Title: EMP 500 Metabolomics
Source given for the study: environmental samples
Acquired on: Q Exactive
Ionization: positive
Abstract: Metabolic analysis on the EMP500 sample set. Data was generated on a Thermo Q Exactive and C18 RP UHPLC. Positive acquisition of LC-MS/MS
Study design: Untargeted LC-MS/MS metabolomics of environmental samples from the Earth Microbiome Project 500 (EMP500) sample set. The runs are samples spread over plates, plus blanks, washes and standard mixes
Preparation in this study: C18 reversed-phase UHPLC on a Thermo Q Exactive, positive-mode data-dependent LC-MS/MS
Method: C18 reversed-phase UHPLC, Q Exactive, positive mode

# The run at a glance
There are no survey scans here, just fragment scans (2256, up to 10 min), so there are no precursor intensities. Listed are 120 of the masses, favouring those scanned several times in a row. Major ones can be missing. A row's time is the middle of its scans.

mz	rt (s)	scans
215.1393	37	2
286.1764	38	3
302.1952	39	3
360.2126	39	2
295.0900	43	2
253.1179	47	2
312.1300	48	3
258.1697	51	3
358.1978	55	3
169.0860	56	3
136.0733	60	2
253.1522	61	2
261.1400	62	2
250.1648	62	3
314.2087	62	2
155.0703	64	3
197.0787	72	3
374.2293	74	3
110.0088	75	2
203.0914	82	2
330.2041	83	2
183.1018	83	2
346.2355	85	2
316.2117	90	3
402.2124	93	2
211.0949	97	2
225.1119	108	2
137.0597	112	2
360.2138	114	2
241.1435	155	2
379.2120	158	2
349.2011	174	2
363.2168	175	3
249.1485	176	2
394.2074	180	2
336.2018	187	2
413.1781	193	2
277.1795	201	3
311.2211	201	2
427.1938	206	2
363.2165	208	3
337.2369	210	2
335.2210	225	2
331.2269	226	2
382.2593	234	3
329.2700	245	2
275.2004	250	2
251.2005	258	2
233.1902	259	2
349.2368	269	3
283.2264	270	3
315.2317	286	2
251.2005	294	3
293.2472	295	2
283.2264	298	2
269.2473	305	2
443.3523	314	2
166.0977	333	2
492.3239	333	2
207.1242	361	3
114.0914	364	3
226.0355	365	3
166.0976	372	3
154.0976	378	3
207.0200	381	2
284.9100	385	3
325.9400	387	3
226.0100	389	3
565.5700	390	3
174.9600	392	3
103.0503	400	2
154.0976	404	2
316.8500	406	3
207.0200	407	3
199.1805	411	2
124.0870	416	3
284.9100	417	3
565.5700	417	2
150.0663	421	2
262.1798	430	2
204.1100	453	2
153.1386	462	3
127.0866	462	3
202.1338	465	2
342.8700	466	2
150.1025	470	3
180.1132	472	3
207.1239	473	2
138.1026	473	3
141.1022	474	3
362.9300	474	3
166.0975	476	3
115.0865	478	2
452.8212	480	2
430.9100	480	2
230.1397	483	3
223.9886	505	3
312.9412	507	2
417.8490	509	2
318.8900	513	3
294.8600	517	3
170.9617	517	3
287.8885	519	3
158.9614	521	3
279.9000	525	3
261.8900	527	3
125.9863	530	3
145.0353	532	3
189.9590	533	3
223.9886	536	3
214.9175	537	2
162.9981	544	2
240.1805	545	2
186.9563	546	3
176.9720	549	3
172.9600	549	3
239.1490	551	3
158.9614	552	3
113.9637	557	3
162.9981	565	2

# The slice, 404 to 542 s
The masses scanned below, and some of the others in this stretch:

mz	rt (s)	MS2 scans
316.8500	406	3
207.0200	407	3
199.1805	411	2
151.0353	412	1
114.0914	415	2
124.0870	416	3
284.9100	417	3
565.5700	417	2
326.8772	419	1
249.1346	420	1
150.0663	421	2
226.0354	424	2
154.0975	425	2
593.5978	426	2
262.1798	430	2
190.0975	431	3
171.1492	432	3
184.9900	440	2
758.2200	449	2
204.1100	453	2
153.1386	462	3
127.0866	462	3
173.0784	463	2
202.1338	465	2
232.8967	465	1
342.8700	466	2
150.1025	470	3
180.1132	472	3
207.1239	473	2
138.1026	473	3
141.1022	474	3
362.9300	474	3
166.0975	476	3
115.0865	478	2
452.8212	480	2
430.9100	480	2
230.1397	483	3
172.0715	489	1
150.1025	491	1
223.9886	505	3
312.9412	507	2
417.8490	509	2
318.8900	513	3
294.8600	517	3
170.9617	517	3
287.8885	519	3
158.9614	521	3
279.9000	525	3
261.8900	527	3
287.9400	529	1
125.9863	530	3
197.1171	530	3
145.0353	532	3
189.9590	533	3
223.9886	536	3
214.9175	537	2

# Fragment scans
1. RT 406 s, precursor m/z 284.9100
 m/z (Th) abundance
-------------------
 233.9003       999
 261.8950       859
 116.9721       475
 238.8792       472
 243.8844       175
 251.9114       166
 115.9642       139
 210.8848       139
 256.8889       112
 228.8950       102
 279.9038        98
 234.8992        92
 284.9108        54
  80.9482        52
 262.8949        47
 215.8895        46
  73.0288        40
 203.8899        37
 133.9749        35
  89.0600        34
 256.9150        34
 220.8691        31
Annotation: Likely inorganic or metal-containing ion.

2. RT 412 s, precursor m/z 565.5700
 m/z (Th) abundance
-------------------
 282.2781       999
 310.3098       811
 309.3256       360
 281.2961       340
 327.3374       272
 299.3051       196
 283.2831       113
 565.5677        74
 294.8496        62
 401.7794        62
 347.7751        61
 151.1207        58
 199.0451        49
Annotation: [M+H]+ of C36H72N2O2; probably N-[2-(hexadecanoylamino)ethyl]octadecanamide, CCCCCCCCCCCCCCCCCC(=O)NCCNC(=O)CCCCCCCCCCCCCCC or a near isomer.
Peak assignments: 281.2961: C18H37N2+; 282.2781: C18H36NO+; 299.3051: C18H39N2O+; 309.3256: C20H41N2+; 310.3098: C20H40NO+; 327.3374: C20H43N2O+; 565.5677: C36H73N2O2+ (precursor)

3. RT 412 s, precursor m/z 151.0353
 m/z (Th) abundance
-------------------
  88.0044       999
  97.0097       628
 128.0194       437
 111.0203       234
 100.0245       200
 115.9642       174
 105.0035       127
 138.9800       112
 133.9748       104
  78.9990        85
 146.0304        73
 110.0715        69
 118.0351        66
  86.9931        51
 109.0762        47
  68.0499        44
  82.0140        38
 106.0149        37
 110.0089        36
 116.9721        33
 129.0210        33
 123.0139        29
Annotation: Probably not a sample metabolite as such: magnesium adduct ion, MgC5H7N2O2+. A better scan would help confirm this.

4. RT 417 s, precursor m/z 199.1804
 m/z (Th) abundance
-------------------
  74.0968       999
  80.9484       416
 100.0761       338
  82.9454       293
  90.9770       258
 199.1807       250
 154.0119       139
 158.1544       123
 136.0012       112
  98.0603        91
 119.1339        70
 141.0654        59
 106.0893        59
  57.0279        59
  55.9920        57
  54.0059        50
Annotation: Ion C11H23N2O+, likely [M+H]+ of C11H22N2O; structure open.
Peak assignments: 74.0968: C4H12N+; 98.0603: C5H8NO+; 100.0761: C5H10NO+ (loss of C6H13N); 158.1544: C9H20NO+ (loss of C2H3N); 199.1807: C11H23N2O+ (precursor)
Candidates for C11H22N2O [M+H]+, with the chance of each: 3-cyclohexyl-1,1-diethylurea, CCN(CC)C(=O)NC1CCCCC1 (0.34); something else (0.66)

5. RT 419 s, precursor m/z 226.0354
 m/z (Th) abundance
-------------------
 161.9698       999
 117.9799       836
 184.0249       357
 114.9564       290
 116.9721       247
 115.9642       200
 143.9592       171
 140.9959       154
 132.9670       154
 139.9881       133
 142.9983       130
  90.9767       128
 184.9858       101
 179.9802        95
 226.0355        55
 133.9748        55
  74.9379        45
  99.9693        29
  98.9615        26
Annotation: Likely inorganic or metal-containing ion.

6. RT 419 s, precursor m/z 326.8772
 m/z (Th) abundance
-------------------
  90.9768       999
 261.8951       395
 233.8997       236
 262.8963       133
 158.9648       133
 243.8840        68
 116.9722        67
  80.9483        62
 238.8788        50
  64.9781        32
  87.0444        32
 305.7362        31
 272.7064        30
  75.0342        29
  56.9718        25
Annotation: Likely inorganic or metal-containing ion.

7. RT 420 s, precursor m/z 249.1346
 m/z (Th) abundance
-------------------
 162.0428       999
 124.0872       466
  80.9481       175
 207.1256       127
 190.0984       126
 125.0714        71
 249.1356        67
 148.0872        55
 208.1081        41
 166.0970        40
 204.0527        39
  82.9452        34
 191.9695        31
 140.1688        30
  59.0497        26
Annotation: Best ion formula, uncertain: C12H17N4O2+. This ion alone may not settle the call.
Peak assignments: 124.0872: C6H10N3+; 125.0714: C6H9N2O+; 148.0872: C8H10N3+; 162.0428: C8H6N2O2+•; 166.0970: C8H12N3O+ (loss of C4H5NO); 190.0984: C10H12N3O+ (loss of C2H5NO); 208.1081: C10H14N3O2+ (loss of C2H3N); 249.1356: C12H17N4O2+ (precursor)

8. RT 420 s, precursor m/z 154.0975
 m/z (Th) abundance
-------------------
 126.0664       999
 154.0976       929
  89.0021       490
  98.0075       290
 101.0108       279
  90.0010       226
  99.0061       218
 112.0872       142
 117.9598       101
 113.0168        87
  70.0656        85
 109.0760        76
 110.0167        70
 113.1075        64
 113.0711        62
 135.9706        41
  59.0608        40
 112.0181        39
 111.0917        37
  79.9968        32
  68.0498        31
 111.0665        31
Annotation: Ion C7H12N3O+, likely [M+H]+ of C7H11N3O; structure open.

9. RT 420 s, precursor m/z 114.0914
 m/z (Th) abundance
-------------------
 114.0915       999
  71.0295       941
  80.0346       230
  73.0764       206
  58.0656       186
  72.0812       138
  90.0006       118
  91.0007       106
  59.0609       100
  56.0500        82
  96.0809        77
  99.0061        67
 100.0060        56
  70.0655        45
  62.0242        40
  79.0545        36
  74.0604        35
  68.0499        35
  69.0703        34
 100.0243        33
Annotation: The ion is C6H12NO+. Some main peaks are unassigned, so the spectrum may be mixed.

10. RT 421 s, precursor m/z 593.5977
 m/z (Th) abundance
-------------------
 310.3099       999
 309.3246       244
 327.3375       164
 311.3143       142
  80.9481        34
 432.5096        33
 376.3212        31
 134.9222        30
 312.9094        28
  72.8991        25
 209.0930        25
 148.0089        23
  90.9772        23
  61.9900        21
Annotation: Ion C38H77N2O2+, likely [M+H]+ of C38H76N2O2; structure open. A better scan would help confirm this.
Peak assignments: 310.3099: C20H40NO+; 327.3375: C20H43N2O+
Candidates for C38H76N2O2 [M+H]+, with the chance of each: CCCCCCCCCCCCCCCCCC(=O)NCCNC(=O)CCCCCCCCCCCCCCCCC (0.31); N-(2-aminoethyl)-N-octadecanoyloctadecanamide, CCCCCCCCCCCCCCCCCC(=O)N(CCN)C(=O)CCCCCCCCCCCCCCCCC (0.08); something else (0.61)

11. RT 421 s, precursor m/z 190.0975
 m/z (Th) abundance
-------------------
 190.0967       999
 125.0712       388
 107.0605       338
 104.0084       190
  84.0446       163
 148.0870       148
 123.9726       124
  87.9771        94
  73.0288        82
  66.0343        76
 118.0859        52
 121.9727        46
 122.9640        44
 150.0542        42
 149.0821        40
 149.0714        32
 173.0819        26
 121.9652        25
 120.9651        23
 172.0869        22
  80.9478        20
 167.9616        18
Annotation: Best ion formula, uncertain: C10H12N3O+.
Peak assignments: 66.0343: C4H4N+; 84.0446: C4H6NO+; 107.0605: C6H7N2+ (loss of C4H5NO); 125.0712: C6H9N2O+ (loss of C4H3N); 148.0870: C8H10N3+ (loss of C2H2O); 149.0714: C8H9N2O+ (loss of C2H3N); 172.0869: C10H10N3+ (loss of H2O); 190.0967: C10H12N3O+ (precursor)
Candidates for C10H11N3O [M+H]+, with the chance of each: Cc1cc(C)n2c(=O)cc(C)nc2n1 (in silico) (0.11); something else (0.89)

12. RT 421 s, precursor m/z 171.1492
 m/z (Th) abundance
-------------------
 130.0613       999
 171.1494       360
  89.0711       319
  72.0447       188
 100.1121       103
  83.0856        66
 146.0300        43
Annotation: Ion C9H19N2O+, likely [M+H]+ of C9H18N2O; structure open. Some main peaks are unassigned, so the spectrum may be mixed.

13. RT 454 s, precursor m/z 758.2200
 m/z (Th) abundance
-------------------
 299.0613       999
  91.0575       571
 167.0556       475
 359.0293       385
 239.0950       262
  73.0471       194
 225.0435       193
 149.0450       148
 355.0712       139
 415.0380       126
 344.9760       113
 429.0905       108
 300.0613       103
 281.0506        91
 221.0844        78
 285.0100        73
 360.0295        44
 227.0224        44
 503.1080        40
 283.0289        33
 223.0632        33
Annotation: Likely siloxane background ion.

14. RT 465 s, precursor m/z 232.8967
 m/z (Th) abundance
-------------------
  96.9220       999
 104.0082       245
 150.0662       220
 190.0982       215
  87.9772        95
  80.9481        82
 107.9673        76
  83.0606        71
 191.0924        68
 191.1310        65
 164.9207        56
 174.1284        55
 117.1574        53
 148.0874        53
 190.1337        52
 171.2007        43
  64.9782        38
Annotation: Probably not a sample metabolite as such: salt cluster ion, C2O2ClF3Na2K+.

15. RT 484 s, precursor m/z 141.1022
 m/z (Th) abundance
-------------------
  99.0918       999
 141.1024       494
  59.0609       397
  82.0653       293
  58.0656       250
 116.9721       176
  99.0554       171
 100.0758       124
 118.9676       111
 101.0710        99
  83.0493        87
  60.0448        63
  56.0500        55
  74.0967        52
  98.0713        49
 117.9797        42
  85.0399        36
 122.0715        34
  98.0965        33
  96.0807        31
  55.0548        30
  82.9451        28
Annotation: Ion C7H13N2O+, likely [M+H]+ of C7H12N2O; structure open.
Peak assignments: 56.0500: C3H6N+ (loss of C4H7NO); 58.0656: C3H8N+ (loss of C4H5NO); 59.0609: C2H7N2+ (loss of C5H6O); 60.0448: C2H6NO+ (loss of C5H7N); 74.0967: C4H12N+ (loss of C3HNO); 82.0653: C5H8N+ (loss of C2H5NO); 83.0493: C5H7O+ (loss of C2H6N2); 99.0554: C4H7N2O+ (loss of C3H6); 99.0918: C5H11N2+ (loss of C2H2O); 100.0758: C5H10NO+ (loss of C2H3N); 101.0710: C4H9N2O+ (loss of C3H4); 141.1024: C7H13N2O+ (precursor)

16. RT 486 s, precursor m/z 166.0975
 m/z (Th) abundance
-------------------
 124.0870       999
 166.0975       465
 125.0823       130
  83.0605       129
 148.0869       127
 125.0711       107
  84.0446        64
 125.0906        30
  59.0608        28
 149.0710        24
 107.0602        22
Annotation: Ion C8H12N3O+, likely [M+H]+ of C8H11N3O; structure open.
Peak assignments: 83.0605: C4H7N2+ (loss of C4H5NO); 84.0446: C4H6NO+ (loss of C4H6N2); 124.0870: C6H10N3+ (loss of C2H2O); 125.0711: C6H9N2O+ (loss of C2H3N); 148.0869: C8H10N3+ (loss of H2O); 166.0975: C8H12N3O+ (precursor)
Candidates for C8H11N3O [M+H]+, with the chance of each: N-(2,5-dimethylpyrimidin-4-yl)acetamide, CC(=O)Nc1nc(C)ncc1C (in silico) (0.09); CC(=O)Nc1cnc(C)nc1C (in silico) (0.04); CC(=O)Nc1nc(C)cnc1C (in silico) (0.04); something else (0.83)

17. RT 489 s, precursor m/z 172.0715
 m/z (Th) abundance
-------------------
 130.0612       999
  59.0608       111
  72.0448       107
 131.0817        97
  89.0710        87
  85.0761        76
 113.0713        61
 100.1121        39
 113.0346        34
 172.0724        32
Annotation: Ion C6H10N3O3+, likely [M+H]+ of C6H9N3O3; structure open.
Peak assignments: 59.0608: C2H7N2+; 72.0448: C3H6NO+; 85.0761: C4H9N2+ (loss of C2HNO3); 89.0710: C3H9N2O+ (loss of C3HNO2); 113.0713: C5H9N2O+ (loss of CHNO2); 130.0612: C4H8N3O2+ (loss of C2H2O); 172.0724: C6H10N3O3+ (precursor)
Candidates for C6H9N3O3 [M+H]+, with the chance of each: CC(=O)NC1CNC(=O)NC1=O (in silico) (0.09); N-(4-methyl-2,5-dioxoimidazolidin-4-yl)acetamide, CC(=O)NC1(C)NC(=O)NC1=O (0.08); N-[(2,5-dioxoimidazolidin-4-yl)methyl]acetamide, CC(=O)NCC1NC(=O)NC1=O (0.07); N-(3-methyl-2,5-dioxoimidazolidin-4-yl)acetamide, CC(=O)NC1C(=O)NC(=O)N1C (0.05); something else (0.71)

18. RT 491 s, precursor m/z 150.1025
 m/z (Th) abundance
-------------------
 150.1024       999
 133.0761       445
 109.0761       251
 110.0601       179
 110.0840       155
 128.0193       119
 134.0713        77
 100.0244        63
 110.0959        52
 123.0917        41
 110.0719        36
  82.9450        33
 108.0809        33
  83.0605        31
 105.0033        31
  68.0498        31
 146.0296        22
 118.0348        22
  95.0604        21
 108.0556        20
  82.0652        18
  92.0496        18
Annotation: The ion is C8H12N3+.
Peak assignments: 68.0498: C4H6N+ (loss of C4H6N2); 82.0652: C5H8N+ (loss of C3H4N2); 83.0605: C4H7N2+ (loss of C4H5N); 95.0604: C5H7N2+ (loss of C3H5N); 108.0556: C5H6N3+ (loss of C3H6); 108.0809: C7H10N+ (loss of CH2N2); 109.0761: C6H9N2+ (loss of C2H3N); 110.0719: C5H8N3+ (loss of C3H4); 110.0959: C7H12N+ (loss of CN2); 123.0917: C7H11N2+ (loss of HCN); 133.0761: C8H9N2+ (loss of NH3); 134.0713: C7H8N3+ (loss of CH4); 150.1024: C8H12N3+ (precursor)

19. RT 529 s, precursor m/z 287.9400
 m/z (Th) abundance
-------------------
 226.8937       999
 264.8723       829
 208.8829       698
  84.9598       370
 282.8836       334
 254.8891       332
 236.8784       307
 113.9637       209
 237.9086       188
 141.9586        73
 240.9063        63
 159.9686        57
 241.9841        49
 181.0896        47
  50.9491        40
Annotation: Likely inorganic or metal-containing ion.

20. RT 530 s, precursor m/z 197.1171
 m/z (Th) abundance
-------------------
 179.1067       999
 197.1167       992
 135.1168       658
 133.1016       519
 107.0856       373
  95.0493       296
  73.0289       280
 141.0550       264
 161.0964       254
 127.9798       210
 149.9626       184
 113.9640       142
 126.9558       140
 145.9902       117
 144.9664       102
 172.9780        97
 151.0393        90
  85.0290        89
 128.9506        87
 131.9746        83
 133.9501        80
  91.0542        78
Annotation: Ion C11H17O3+, likely [M+H]+ of C11H16O3; structure open.
Peak assignments: 73.0289: C3H5O2+; 85.0290: C4H5O2+; 91.0542: C7H7+; 95.0493: C6H7O+; 107.0856: C8H11+ (loss of C3H6O3); 133.1016: C10H13+ (loss of CH2O2 + H2O); 135.1168: C10H15+ (loss of CH2O3); 141.0550: C7H9O3+ (loss of C4H8); 161.0964: C11H13O+ (loss of 2 H2O); 179.1067: C11H15O2+ (loss of H2O); 197.1167: C11H17O3+ (precursor)
Candidates for C11H16O3 [M+H]+, with the chance of each: Loliolide, CC1(C)CC(O)CC2(C)OC(=O)C=C12 (0.35); CC12CCC(O)C(C)(C)C1=CC(=O)O2 (in silico) (0.03); something else (0.62)

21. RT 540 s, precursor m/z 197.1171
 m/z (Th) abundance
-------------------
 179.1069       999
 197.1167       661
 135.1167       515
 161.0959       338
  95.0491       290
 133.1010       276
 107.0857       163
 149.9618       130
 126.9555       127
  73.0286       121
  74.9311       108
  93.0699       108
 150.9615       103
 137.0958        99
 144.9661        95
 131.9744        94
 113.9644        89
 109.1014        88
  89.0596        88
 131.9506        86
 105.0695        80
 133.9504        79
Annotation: Level 3: C11H16O3 | [M+H]+ | Loliolide or isomer | CC1(C)CC(O)CC2(C)OC(=O)C=C12.
Peak assignments: 93.0699: C7H9+; 95.0491: C6H7O+; 105.0695: C8H9+ (loss of C3H8O3); 107.0857: C8H11+ (loss of C3H6O3); 109.1014: C8H13+ (loss of C3H4O3); 133.1010: C10H13+ (loss of CH2O2 + H2O); 135.1167: C10H15+ (loss of CH2O3); 137.0958: C9H13O+ (loss of C2H4O2); 161.0959: C11H13O+ (loss of 2 H2O); 179.1069: C11H15O2+ (loss of H2O); 197.1167: C11H17O3+ (precursor)

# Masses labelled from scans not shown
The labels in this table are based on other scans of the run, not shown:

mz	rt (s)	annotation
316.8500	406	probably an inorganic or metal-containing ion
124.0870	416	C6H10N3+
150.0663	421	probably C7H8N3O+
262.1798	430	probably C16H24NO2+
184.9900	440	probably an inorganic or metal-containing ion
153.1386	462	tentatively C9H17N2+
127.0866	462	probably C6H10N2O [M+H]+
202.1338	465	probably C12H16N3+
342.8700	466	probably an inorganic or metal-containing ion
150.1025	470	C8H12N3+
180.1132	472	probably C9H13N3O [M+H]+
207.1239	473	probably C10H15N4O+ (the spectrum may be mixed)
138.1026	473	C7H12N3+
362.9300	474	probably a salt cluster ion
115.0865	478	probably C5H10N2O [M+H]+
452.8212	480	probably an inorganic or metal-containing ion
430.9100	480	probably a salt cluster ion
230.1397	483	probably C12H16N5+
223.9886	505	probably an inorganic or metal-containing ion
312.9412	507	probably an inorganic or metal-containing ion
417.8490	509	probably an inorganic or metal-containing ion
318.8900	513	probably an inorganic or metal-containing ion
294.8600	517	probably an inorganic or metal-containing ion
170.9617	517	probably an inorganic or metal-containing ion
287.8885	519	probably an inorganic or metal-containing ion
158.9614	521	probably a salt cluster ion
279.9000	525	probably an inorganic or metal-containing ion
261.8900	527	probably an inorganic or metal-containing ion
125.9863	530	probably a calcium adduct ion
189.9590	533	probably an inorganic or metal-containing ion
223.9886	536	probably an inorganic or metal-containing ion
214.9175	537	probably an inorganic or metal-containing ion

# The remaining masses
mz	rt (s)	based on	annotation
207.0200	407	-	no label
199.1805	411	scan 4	probably C11H22N2O [M+H]+
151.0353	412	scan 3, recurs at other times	probably a magnesium adduct ion (perhaps background, or a peak's tail)
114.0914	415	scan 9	probably C6H12NO+ (the spectrum may be mixed)
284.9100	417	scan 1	probably an inorganic or metal-containing ion
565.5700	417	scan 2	likely N-[2-(hexadecanoylamino)ethyl]octadecanamide or an isomer, C36H72N2O2 [M+H]+, usually a lab contaminant
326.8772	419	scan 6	probably an inorganic or metal-containing ion
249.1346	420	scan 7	tentatively C12H17N4O2+
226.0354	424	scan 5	probably an inorganic or metal-containing ion
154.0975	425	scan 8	probably C7H11N3O [M+H]+
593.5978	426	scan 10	probably C38H76N2O2 [M+H]+
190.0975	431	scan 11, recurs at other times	tentatively C10H12N3O+ (perhaps background, or a peak's tail)
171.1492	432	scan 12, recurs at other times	probably C9H18N2O [M+H]+ (the spectrum may be mixed) (perhaps background, or a peak's tail)
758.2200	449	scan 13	probably a siloxane background ion
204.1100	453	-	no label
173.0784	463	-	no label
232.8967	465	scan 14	probably a salt cluster ion
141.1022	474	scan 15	probably C7H12N2O [M+H]+
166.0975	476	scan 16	probably C8H11N3O [M+H]+
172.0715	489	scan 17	probably C6H9N3O3 [M+H]+
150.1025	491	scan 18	C8H12N3+
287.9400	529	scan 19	probably an inorganic or metal-containing ion
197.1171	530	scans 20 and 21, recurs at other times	tentatively Loliolide or an isomer, C11H16O3 [M+H]+ (perhaps background, or a peak's tail)
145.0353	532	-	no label